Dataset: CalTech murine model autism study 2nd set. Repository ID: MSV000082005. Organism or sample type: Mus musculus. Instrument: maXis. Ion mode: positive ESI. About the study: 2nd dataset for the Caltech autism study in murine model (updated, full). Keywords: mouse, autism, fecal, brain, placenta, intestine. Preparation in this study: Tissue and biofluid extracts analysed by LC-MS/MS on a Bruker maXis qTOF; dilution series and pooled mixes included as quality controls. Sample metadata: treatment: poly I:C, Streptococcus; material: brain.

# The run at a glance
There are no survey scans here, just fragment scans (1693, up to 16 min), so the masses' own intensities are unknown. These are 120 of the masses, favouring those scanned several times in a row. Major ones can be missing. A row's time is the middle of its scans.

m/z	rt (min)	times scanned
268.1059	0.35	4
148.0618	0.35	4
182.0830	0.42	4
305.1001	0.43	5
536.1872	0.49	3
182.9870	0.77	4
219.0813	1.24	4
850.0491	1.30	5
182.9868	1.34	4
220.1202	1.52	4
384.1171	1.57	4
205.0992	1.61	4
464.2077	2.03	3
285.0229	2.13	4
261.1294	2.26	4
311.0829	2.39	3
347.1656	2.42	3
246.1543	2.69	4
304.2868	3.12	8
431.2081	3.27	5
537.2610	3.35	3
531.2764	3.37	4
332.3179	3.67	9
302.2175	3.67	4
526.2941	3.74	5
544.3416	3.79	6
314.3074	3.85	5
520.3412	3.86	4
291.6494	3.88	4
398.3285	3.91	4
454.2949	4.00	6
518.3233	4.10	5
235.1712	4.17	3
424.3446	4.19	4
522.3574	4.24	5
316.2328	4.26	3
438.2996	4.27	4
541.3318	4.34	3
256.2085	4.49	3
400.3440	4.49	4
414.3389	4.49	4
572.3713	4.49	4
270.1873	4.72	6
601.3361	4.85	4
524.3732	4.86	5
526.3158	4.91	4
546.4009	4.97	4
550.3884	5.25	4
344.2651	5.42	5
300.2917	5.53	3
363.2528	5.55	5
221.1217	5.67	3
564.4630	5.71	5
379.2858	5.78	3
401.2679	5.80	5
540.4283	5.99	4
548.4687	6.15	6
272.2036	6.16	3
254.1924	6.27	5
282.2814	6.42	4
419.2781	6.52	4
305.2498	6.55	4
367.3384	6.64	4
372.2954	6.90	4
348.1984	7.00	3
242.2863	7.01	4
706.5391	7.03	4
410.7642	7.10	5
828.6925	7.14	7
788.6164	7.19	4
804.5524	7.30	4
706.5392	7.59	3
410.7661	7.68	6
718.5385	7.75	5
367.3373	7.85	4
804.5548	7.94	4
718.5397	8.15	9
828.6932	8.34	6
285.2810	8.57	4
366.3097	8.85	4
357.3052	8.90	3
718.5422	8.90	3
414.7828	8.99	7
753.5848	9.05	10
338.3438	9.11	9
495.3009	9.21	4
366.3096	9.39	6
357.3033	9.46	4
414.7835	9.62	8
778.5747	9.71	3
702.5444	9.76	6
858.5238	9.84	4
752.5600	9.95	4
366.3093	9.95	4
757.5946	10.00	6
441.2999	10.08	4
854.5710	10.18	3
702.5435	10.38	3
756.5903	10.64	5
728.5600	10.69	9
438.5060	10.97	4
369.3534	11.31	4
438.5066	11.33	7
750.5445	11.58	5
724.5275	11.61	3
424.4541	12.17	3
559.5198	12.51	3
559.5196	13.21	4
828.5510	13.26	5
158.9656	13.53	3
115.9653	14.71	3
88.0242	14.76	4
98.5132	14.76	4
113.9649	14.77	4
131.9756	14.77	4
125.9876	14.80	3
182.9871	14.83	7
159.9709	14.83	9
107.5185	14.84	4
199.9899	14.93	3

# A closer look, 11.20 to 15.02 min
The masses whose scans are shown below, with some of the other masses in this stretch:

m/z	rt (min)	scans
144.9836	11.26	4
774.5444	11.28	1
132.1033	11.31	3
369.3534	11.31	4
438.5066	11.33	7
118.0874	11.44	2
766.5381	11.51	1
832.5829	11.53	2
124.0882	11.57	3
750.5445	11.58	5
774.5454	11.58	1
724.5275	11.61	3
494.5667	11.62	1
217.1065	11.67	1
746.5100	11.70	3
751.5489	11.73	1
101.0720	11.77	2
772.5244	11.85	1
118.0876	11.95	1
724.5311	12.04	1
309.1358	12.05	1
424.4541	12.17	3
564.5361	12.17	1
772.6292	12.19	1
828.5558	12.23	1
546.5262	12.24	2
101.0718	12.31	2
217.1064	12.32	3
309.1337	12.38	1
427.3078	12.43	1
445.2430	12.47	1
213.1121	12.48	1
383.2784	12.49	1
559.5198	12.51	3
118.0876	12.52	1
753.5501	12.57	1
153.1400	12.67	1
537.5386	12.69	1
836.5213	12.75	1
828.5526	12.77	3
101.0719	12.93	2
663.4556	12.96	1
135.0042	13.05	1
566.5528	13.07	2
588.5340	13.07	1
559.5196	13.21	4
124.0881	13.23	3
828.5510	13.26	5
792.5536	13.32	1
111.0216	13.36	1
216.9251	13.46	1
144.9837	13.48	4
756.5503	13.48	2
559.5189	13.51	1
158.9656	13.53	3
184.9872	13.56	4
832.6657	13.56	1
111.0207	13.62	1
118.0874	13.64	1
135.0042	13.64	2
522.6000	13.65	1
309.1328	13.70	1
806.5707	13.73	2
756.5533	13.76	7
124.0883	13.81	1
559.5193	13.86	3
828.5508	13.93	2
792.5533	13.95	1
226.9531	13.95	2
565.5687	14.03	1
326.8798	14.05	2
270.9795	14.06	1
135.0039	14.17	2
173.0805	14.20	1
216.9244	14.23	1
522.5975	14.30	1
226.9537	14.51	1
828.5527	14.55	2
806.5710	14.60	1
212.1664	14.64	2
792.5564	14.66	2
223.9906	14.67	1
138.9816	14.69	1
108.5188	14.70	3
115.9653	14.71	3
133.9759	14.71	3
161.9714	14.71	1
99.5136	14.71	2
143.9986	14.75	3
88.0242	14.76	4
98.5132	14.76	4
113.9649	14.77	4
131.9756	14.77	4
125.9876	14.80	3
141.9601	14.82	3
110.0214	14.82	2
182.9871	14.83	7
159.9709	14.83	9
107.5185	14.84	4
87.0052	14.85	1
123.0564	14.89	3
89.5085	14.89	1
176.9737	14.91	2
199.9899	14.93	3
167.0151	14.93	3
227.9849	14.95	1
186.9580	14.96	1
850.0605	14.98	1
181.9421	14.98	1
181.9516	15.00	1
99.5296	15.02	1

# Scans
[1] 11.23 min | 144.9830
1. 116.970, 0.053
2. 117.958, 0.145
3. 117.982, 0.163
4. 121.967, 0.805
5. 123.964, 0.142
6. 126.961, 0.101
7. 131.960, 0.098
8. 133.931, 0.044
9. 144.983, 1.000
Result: Likely inorganic or metal-containing ion. (p = 0.80)

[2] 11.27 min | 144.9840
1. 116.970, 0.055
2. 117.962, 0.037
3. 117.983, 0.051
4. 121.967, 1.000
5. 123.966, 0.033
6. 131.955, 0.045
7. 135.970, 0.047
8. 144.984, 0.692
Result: Likely inorganic or metal-containing ion. This scan alone may not settle the call. (p = 0.77)

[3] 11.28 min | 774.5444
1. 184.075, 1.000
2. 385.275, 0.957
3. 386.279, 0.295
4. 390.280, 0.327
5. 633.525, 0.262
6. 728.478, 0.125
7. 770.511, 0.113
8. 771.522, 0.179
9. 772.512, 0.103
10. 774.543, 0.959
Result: Ion formula C45H77NO7P+; adduct and structure open. (p = 1.00). Likely class: Glycerophospholipids.
Assigned peaks: 184.075 C5H15NO4P+; 774.543 precursor

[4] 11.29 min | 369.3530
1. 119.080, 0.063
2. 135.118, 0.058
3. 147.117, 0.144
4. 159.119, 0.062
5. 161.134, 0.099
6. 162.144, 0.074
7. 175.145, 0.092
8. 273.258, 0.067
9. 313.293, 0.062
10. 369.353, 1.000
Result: Ion formula C27H45+; adduct and structure open.

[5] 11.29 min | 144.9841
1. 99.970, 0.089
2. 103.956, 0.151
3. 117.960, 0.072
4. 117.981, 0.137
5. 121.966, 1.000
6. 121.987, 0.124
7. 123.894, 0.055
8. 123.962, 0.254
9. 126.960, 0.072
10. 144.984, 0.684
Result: Likely inorganic or metal-containing ion. (p = 0.80)

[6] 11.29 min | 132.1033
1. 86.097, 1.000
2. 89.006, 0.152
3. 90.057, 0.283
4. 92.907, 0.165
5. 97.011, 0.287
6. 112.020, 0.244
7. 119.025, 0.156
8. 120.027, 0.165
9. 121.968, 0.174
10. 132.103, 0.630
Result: C6H14NO2+; most likely C6H13NO2 as [M+H]+. No structure assigned.

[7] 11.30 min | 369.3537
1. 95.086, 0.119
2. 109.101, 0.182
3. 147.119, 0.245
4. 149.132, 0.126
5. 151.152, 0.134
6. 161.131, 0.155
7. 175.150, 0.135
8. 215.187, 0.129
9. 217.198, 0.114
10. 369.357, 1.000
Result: Ion formula probably C27H45+.

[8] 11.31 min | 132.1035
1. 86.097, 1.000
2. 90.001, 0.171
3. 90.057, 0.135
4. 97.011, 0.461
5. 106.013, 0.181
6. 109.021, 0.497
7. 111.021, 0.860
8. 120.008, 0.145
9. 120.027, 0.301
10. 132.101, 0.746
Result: Precursor loses C3H6 to 90.057. Small ions: 90.057 C3H8NO2+, 86.097 C5H12N+. Possible markers: 86.097 (leucine or isoleucine immonium).

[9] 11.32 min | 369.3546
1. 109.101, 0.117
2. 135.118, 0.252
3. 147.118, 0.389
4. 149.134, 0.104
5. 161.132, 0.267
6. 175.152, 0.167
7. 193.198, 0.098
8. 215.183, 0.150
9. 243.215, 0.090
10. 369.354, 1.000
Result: [M+H-H2O]+ of C27H46O; a weak lead is Cholesterol, CC(C)CCCC(C)C1CCC2C3CC=C4CC(O)CCC4(C)C3CCC12C or something close to it. (p = 0.58). Likely class: Steroids and steroid derivatives.
Ranked candidates for C27H46O [M+H-H2O]+: Cholesterol, CC(C)CCCC(C)C1CCC2C3CC=C4CC(O)CCC4(C)C3CCC12C 29%; something else 71%
Assigned peaks: 109.101 C8H13+; 135.118 C10H15+; 147.118 C11H15+; 149.134 C11H17+; 193.198 C14H25+ (loss of C13H20); 215.183 C16H23+ (loss of C11H22); 243.215 C18H27+ (loss of C9H18); 369.354 precursor

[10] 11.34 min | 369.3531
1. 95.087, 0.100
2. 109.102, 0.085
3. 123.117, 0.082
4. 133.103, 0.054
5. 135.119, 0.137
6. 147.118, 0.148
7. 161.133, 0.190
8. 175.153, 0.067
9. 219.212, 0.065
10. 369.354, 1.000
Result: Ion formula C27H45+; adduct and structure open. (p = 1.00). Likely class: Steroids and steroid derivatives.
Assigned peaks: 95.087 C7H11+; 109.102 C8H13+; 123.117 C9H15+; 133.103 C10H13+; 135.119 C10H15+; 147.118 C11H15+; 161.133 C12H17+; 219.212 C16H27+ (loss of C11H18); 369.354 precursor

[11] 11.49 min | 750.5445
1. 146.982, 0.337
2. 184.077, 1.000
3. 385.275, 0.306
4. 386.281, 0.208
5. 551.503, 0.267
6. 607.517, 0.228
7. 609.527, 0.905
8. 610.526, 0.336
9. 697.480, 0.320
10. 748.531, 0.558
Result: Ion formula probably C43H77NO7P+. (p = 0.70)

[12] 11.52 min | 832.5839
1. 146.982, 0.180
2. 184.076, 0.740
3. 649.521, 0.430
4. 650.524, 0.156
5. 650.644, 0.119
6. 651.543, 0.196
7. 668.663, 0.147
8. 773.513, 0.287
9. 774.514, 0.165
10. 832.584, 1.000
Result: Ion formula probably C46H84NNaO8P+. (p = 0.61). Likely class: Glycerophospholipids.
Assigned peaks: 146.982 C2H5NaO4P+; 773.513 C43H75NaO8P+ (loss of C3H9N); 774.514 C42H74NNaO8P+ (loss of C4H10); 832.584 precursor

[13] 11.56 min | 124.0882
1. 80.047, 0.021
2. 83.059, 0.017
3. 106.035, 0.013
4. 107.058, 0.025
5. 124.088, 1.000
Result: Ion formula probably C6H10N3+.

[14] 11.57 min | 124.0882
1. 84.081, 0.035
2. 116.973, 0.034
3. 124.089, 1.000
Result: C6H10N3+; most likely C6H9N3 as [M+H]+. No structure assigned. This scan alone may not settle the call. (p = 0.71).
Ranked candidates for C6H9N3 [M+H]+: benzene-1,3,5-triamine, Nc1cc(N)cc(N)c1 23%; something else 77%
Assigned peaks: 84.081 C5H10N+ (loss of CN2); 124.089 precursor

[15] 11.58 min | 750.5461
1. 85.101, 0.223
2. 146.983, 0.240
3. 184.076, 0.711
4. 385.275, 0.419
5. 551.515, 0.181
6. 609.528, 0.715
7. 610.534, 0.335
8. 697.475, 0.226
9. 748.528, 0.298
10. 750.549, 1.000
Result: Ion formula C43H77NO7P+; adduct and structure open. (p = 0.93). Likely class: Glycerophospholipids.
Assigned peaks: 85.101 C6H13+; 750.549 precursor

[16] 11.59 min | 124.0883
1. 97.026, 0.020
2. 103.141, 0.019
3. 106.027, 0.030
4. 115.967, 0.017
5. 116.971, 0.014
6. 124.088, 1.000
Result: Ion formula probably C6H10N3+. This scan alone may not settle the call.

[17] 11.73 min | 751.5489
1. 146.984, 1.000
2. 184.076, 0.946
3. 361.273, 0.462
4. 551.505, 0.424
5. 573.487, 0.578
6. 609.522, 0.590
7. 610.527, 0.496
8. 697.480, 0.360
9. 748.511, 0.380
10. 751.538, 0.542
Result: Unassigned.

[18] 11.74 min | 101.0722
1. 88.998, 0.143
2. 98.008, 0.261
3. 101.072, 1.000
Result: Ion formula probably C4H9N2O+.

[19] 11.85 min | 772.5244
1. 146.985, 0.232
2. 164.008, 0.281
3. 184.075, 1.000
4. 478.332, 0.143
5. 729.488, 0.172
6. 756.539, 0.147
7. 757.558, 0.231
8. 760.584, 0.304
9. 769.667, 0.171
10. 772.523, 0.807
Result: Ion formula C43H76NNaO7P+; adduct and structure open. (p = 0.95). Likely class: Glycerophospholipids. This ion alone may not settle the call.
Assigned peaks: 146.985 C4H4O4P+; 164.008 C2H8NNaO4P+; 729.488 C41H71NaO7P+ (loss of C2H5N); 772.523 precursor

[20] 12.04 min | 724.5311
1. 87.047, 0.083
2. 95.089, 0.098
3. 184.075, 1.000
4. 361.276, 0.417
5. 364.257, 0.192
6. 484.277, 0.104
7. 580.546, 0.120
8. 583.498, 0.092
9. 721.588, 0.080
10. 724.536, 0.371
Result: Ion formula probably C41H75NO7P+. (p = 0.86). Likely class: Glycerophospholipids.
Assigned peaks: 361.276 C23H37O3+; 580.546 C40H70NO+ (loss of CH5O6P); 724.536 precursor

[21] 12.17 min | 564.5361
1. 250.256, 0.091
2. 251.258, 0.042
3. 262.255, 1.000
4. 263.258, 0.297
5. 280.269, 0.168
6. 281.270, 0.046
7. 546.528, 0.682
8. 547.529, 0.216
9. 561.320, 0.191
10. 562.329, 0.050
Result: Ion formula probably C36H70NO3+. The call may need more than this one scan. (p = 0.67).
Assigned peaks: 250.256 C17H32N+; 262.255 C18H32N+; 546.528 C36H68NO2+ (loss of H2O)

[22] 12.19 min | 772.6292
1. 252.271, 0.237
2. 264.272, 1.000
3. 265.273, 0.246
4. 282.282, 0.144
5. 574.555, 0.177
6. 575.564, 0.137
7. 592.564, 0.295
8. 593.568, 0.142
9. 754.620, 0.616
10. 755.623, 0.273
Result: C44H86NO9+; most likely C44H85NO9 as [M+H]+. No structure assigned. (p = 0.97). Likely class: Fatty Acyls.
Assigned peaks: 252.271 C17H34N+; 264.272 C18H34N+; 282.282 C18H36NO+; 574.555 C38H72NO2+ (loss of C6H14O7); 575.564 C42H71+; 754.620 C44H84NO8+ (loss of H2O)

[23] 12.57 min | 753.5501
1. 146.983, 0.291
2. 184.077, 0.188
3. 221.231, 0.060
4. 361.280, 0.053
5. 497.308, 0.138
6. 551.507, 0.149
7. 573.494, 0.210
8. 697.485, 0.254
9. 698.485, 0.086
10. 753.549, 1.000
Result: Precursor loses C6H12O6 to 573.494.

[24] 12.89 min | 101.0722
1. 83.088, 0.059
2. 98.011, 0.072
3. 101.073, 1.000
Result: Ion formula probably C4H9N2O+. This scan alone may not settle the call.

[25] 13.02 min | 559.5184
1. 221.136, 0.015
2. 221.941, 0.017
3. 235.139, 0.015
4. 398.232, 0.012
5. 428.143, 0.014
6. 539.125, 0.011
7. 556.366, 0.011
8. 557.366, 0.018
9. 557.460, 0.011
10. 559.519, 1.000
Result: Ion formula probably C34H68N2NaO2+. This ion alone may not settle the call.

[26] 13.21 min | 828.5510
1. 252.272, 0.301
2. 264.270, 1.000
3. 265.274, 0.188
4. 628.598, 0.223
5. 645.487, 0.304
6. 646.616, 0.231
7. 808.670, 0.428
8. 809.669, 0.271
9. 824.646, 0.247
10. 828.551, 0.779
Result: Ion formula probably C46H80NNaO8P+. (p = 0.78). Likely class: Glycerophospholipids.
Assigned peaks: 252.272 C17H34N+; 828.551 precursor

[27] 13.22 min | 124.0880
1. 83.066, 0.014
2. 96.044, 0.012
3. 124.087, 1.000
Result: Ion formula probably C6H10N3+. This scan alone may not settle the call.

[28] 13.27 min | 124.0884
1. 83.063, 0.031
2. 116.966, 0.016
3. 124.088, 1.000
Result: Ion formula probably C6H10N3+. This scan alone may not settle the call. (p = 0.68).
Assigned peaks: 83.063 C4H7N2+ (loss of C2H3N); 124.088 precursor

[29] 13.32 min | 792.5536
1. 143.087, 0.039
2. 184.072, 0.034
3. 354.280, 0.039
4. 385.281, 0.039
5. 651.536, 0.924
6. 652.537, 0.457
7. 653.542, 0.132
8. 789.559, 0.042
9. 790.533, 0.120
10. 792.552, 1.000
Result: Lipid: PE 40:6 (C45H78NO8P, [M+H]+).
Assigned peaks: 143.087 C11H11+; 792.552 precursor

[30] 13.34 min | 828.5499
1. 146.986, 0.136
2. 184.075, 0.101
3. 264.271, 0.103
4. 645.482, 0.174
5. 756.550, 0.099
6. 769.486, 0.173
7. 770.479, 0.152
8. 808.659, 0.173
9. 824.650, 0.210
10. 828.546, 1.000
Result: Precursor loses C3H9N to 769.486.

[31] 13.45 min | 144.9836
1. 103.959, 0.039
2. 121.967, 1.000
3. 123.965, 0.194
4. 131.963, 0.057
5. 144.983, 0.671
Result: Likely inorganic or metal-containing ion. (p = 0.80)

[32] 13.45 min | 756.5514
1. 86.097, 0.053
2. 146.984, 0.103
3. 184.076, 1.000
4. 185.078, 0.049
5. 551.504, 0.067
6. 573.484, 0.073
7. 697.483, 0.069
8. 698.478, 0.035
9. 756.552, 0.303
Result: A weak lead: PC 34:3, C42H78NO8P, [M+H]+. This scan alone may not settle the call. (p = 0.61).
Assigned peaks: 86.097 C5H12N+; 146.984 C4H4O4P+; 697.483 C39H70O8P+ (loss of C3H9N); 756.552 precursor

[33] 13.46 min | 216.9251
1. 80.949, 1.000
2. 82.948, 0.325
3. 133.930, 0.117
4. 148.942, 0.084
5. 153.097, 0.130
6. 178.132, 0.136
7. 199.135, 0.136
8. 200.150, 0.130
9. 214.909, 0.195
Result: Probably not a sample metabolite as such: salt cluster ion, C2O2ClF3Na3+. This scan alone may not settle the call. (p = 0.95)

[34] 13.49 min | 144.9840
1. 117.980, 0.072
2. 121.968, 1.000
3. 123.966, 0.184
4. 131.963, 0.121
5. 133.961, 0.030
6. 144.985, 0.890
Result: Likely inorganic or metal-containing ion. (p = 0.80)

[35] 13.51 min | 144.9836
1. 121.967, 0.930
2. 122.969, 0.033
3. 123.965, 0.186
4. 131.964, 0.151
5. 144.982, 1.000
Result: Likely inorganic or metal-containing ion. (p = 0.80)

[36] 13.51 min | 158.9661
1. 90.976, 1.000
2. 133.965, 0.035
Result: Likely salt cluster ion. This scan alone may not settle the call. (p = 0.94)

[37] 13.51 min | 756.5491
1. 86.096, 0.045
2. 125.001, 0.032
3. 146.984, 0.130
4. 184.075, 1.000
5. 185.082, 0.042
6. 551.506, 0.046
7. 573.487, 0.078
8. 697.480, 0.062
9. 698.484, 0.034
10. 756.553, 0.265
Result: A weak lead: PC 34:3, C42H78NO8P, [M+H]+. This scan alone may not settle the call. (p = 0.55).
Assigned peaks: 86.096 C5H12N+; 146.984 C4H4O4P+; 185.082 C9H13O4+; 551.506 C35H67O4+; 697.480 C39H70O8P+ (loss of C3H9N); 756.553 precursor

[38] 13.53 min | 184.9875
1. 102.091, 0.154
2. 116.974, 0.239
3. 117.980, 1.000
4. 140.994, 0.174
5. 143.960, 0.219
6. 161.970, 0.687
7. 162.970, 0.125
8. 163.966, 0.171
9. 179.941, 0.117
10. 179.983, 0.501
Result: Likely inorganic or metal-containing ion. (p = 0.80)

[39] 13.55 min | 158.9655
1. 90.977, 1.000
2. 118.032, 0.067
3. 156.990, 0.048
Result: Likely salt cluster ion. This scan alone may not settle the call. (p = 0.95)

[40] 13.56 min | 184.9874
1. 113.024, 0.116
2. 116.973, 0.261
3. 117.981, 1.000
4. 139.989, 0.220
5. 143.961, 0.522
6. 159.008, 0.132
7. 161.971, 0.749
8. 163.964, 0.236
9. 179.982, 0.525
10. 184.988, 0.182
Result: Likely inorganic or metal-containing ion. (p = 0.80)

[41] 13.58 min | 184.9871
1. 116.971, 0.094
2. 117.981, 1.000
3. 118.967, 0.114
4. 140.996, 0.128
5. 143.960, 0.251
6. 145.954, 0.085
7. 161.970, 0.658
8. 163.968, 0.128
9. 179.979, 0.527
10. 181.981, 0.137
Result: Likely inorganic or metal-containing ion. (p = 0.80)

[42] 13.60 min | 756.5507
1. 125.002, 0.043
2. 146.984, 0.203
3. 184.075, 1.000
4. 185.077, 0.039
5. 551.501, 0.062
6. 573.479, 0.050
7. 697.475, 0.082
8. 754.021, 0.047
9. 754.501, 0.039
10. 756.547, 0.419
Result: C42H79NO8P+; most likely C42H78NO8P as [M+H]+. No structure assigned. (p = 0.89). Likely class: Glycerophospholipids. This scan alone may not settle the call.
Assigned peaks: 125.002 C2H6O4P+; 184.075 C5H15NO4P+

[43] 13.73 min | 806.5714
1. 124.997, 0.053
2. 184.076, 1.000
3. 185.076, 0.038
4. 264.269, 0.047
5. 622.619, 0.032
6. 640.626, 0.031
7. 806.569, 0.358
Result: Fragments are those of a phosphatidylcholine. Mass fits PC 38:6, C46H80NO8P, as [M+H]+.
Assigned peaks: 264.269 C18H34N+; 806.569 precursor

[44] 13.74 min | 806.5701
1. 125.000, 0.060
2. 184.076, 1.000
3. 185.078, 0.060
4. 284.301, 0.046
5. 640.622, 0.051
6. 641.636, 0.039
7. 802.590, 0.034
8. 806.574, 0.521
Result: [M+H]+ of PC 38:6, C46H80NO8P (rule-based lipid annotation).
Assigned peaks: 125.000 C2H6O4P+; 806.574 precursor

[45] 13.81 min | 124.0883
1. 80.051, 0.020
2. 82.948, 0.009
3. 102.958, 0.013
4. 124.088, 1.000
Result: Ion formula probably C6H10N3+. This scan alone may not settle the call.

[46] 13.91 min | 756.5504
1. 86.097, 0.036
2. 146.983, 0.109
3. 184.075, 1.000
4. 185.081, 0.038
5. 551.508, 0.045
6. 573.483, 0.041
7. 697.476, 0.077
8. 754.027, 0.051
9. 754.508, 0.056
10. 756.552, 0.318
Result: C42H79NO8P+; most likely C42H78NO8P as [M+H]+. No structure assigned. (p = 0.86). Likely class: Glycerophospholipids. This scan alone may not settle the call.
Assigned peaks: 551.508 C35H67O4+; 756.552 precursor

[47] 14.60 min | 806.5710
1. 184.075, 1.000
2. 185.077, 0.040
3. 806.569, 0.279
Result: PC 38:6, C46H80NO8P, [M+H]+; phosphatidylcholine by its class-specific fragments.

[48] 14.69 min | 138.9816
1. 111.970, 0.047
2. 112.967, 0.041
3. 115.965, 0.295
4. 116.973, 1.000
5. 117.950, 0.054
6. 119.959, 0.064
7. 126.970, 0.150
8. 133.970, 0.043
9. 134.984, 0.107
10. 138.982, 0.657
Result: Likely inorganic or metal-containing ion. (p = 0.80)

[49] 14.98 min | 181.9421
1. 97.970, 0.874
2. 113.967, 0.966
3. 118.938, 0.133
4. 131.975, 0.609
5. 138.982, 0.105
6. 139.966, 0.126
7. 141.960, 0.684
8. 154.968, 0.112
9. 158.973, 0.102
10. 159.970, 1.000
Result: Likely inorganic or metal-containing ion. (p = 0.80)

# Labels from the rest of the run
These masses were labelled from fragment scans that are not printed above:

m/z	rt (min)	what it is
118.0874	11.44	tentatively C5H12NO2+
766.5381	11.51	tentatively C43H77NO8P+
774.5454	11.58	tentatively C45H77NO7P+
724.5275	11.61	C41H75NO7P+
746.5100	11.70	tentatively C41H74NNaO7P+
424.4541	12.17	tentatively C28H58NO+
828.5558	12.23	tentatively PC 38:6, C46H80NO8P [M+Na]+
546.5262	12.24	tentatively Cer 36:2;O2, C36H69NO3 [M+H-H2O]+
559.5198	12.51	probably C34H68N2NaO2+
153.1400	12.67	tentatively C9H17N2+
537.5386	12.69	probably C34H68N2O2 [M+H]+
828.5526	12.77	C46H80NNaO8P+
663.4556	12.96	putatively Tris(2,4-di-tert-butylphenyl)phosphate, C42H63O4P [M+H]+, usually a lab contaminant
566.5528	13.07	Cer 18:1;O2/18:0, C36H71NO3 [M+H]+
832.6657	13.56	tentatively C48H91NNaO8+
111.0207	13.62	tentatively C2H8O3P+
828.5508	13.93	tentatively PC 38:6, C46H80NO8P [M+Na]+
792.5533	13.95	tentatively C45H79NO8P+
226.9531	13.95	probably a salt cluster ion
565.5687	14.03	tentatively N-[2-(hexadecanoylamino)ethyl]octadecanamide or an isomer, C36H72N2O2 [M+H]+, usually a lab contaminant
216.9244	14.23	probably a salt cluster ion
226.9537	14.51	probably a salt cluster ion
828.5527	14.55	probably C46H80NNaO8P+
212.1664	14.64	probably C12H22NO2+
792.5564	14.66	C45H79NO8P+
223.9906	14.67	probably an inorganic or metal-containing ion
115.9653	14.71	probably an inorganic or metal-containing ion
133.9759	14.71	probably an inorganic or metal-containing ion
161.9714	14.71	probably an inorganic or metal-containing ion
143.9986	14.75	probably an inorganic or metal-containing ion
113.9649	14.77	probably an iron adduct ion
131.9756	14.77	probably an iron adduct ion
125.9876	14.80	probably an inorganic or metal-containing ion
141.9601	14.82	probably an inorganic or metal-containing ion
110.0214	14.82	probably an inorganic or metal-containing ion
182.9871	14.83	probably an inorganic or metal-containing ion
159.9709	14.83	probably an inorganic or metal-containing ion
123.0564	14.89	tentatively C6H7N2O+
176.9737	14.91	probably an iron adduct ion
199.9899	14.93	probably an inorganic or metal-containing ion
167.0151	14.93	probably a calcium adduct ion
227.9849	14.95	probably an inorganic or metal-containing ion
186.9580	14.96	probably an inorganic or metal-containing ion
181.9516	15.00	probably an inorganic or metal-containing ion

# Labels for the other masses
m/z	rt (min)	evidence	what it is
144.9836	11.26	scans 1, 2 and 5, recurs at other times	probably an inorganic or metal-containing ion (perhaps background, or a peak's tail)
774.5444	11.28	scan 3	C45H77NO7P+
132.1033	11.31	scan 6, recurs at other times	probably C6H13NO2 [M+H]+ (perhaps background, or a peak's tail)
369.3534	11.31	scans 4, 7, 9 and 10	tentatively Cholesterol or an isomer, C27H46O [M+H-H2O]+
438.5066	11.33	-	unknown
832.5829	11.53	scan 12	tentatively C46H84NNaO8P+
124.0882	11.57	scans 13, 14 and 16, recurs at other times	probably C6H9N3 [M+H]+ (perhaps background, or a peak's tail)
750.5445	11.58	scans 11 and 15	tentatively C43H77NO7P+
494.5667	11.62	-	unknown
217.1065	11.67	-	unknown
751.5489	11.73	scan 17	unknown
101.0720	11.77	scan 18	tentatively C4H9N2O+
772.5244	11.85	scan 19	probably C43H76NNaO7P+
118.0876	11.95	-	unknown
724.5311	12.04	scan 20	tentatively C41H75NO7P+
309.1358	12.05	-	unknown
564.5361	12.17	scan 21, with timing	probably [M+H]+ of the molecule that gives 546.5262 (tentatively Cer 36:2;O2)
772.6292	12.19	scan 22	probably C44H85NO9 [M+H]+
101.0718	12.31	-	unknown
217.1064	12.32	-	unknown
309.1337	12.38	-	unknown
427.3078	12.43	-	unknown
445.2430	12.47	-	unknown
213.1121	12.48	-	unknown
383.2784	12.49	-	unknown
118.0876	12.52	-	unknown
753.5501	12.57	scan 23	unknown
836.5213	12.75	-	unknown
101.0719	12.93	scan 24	tentatively C4H9N2O+
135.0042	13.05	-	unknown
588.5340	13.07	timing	probably [M+Na]+ of the molecule that gives 566.5528 (Cer 18:1;O2/18:0)
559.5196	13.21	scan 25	tentatively C34H68N2NaO2+
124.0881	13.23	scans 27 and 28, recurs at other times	tentatively C6H10N3+ (perhaps background, or a peak's tail)
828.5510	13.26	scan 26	tentatively C46H80NNaO8P+
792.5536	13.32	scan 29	PE 40:6, C45H78NO8P [M+H]+
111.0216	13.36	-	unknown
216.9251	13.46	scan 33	probably a salt cluster ion
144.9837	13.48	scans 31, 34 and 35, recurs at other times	probably an inorganic or metal-containing ion (perhaps background, or a peak's tail)
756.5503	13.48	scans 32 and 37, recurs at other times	tentatively PC 34:3, C42H78NO8P [M+H]+ (perhaps background, or a peak's tail)
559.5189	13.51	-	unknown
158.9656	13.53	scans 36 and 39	probably a salt cluster ion
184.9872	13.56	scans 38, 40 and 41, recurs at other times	probably an inorganic or metal-containing ion (perhaps background, or a peak's tail)
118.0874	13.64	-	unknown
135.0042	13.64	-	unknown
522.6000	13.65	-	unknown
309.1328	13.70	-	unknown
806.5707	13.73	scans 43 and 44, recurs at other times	PC 38:6, C46H80NO8P [M+H]+ (perhaps background, or a peak's tail)
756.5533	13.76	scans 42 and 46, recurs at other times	probably C42H78NO8P [M+H]+ (perhaps background, or a peak's tail)
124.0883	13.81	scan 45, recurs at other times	tentatively C6H10N3+ (perhaps background, or a peak's tail)
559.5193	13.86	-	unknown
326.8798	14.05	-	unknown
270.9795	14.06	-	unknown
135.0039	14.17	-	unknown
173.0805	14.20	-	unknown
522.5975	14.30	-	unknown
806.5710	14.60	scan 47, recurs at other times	PC 38:6, C46H80NO8P [M+H]+ (perhaps background, or a peak's tail)
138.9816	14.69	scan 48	probably an inorganic or metal-containing ion
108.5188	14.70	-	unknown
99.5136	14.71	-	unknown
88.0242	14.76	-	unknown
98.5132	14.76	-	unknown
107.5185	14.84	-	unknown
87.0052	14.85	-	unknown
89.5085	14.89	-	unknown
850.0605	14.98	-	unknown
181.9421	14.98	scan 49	probably an inorganic or metal-containing ion
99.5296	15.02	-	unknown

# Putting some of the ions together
- At 12.24 min, 2 masses probably come from one molecule, tentatively Cer 36:2;O2 (C36H69NO3): 546.5262 [M+H-H2O]+ and 564.5361 [M+H]+.
- At 13.07 min, 2 masses probably come from one molecule, Cer 18:1;O2/18:0 (C36H71NO3): 566.5528 [M+H]+ and 588.5340 [M+Na]+.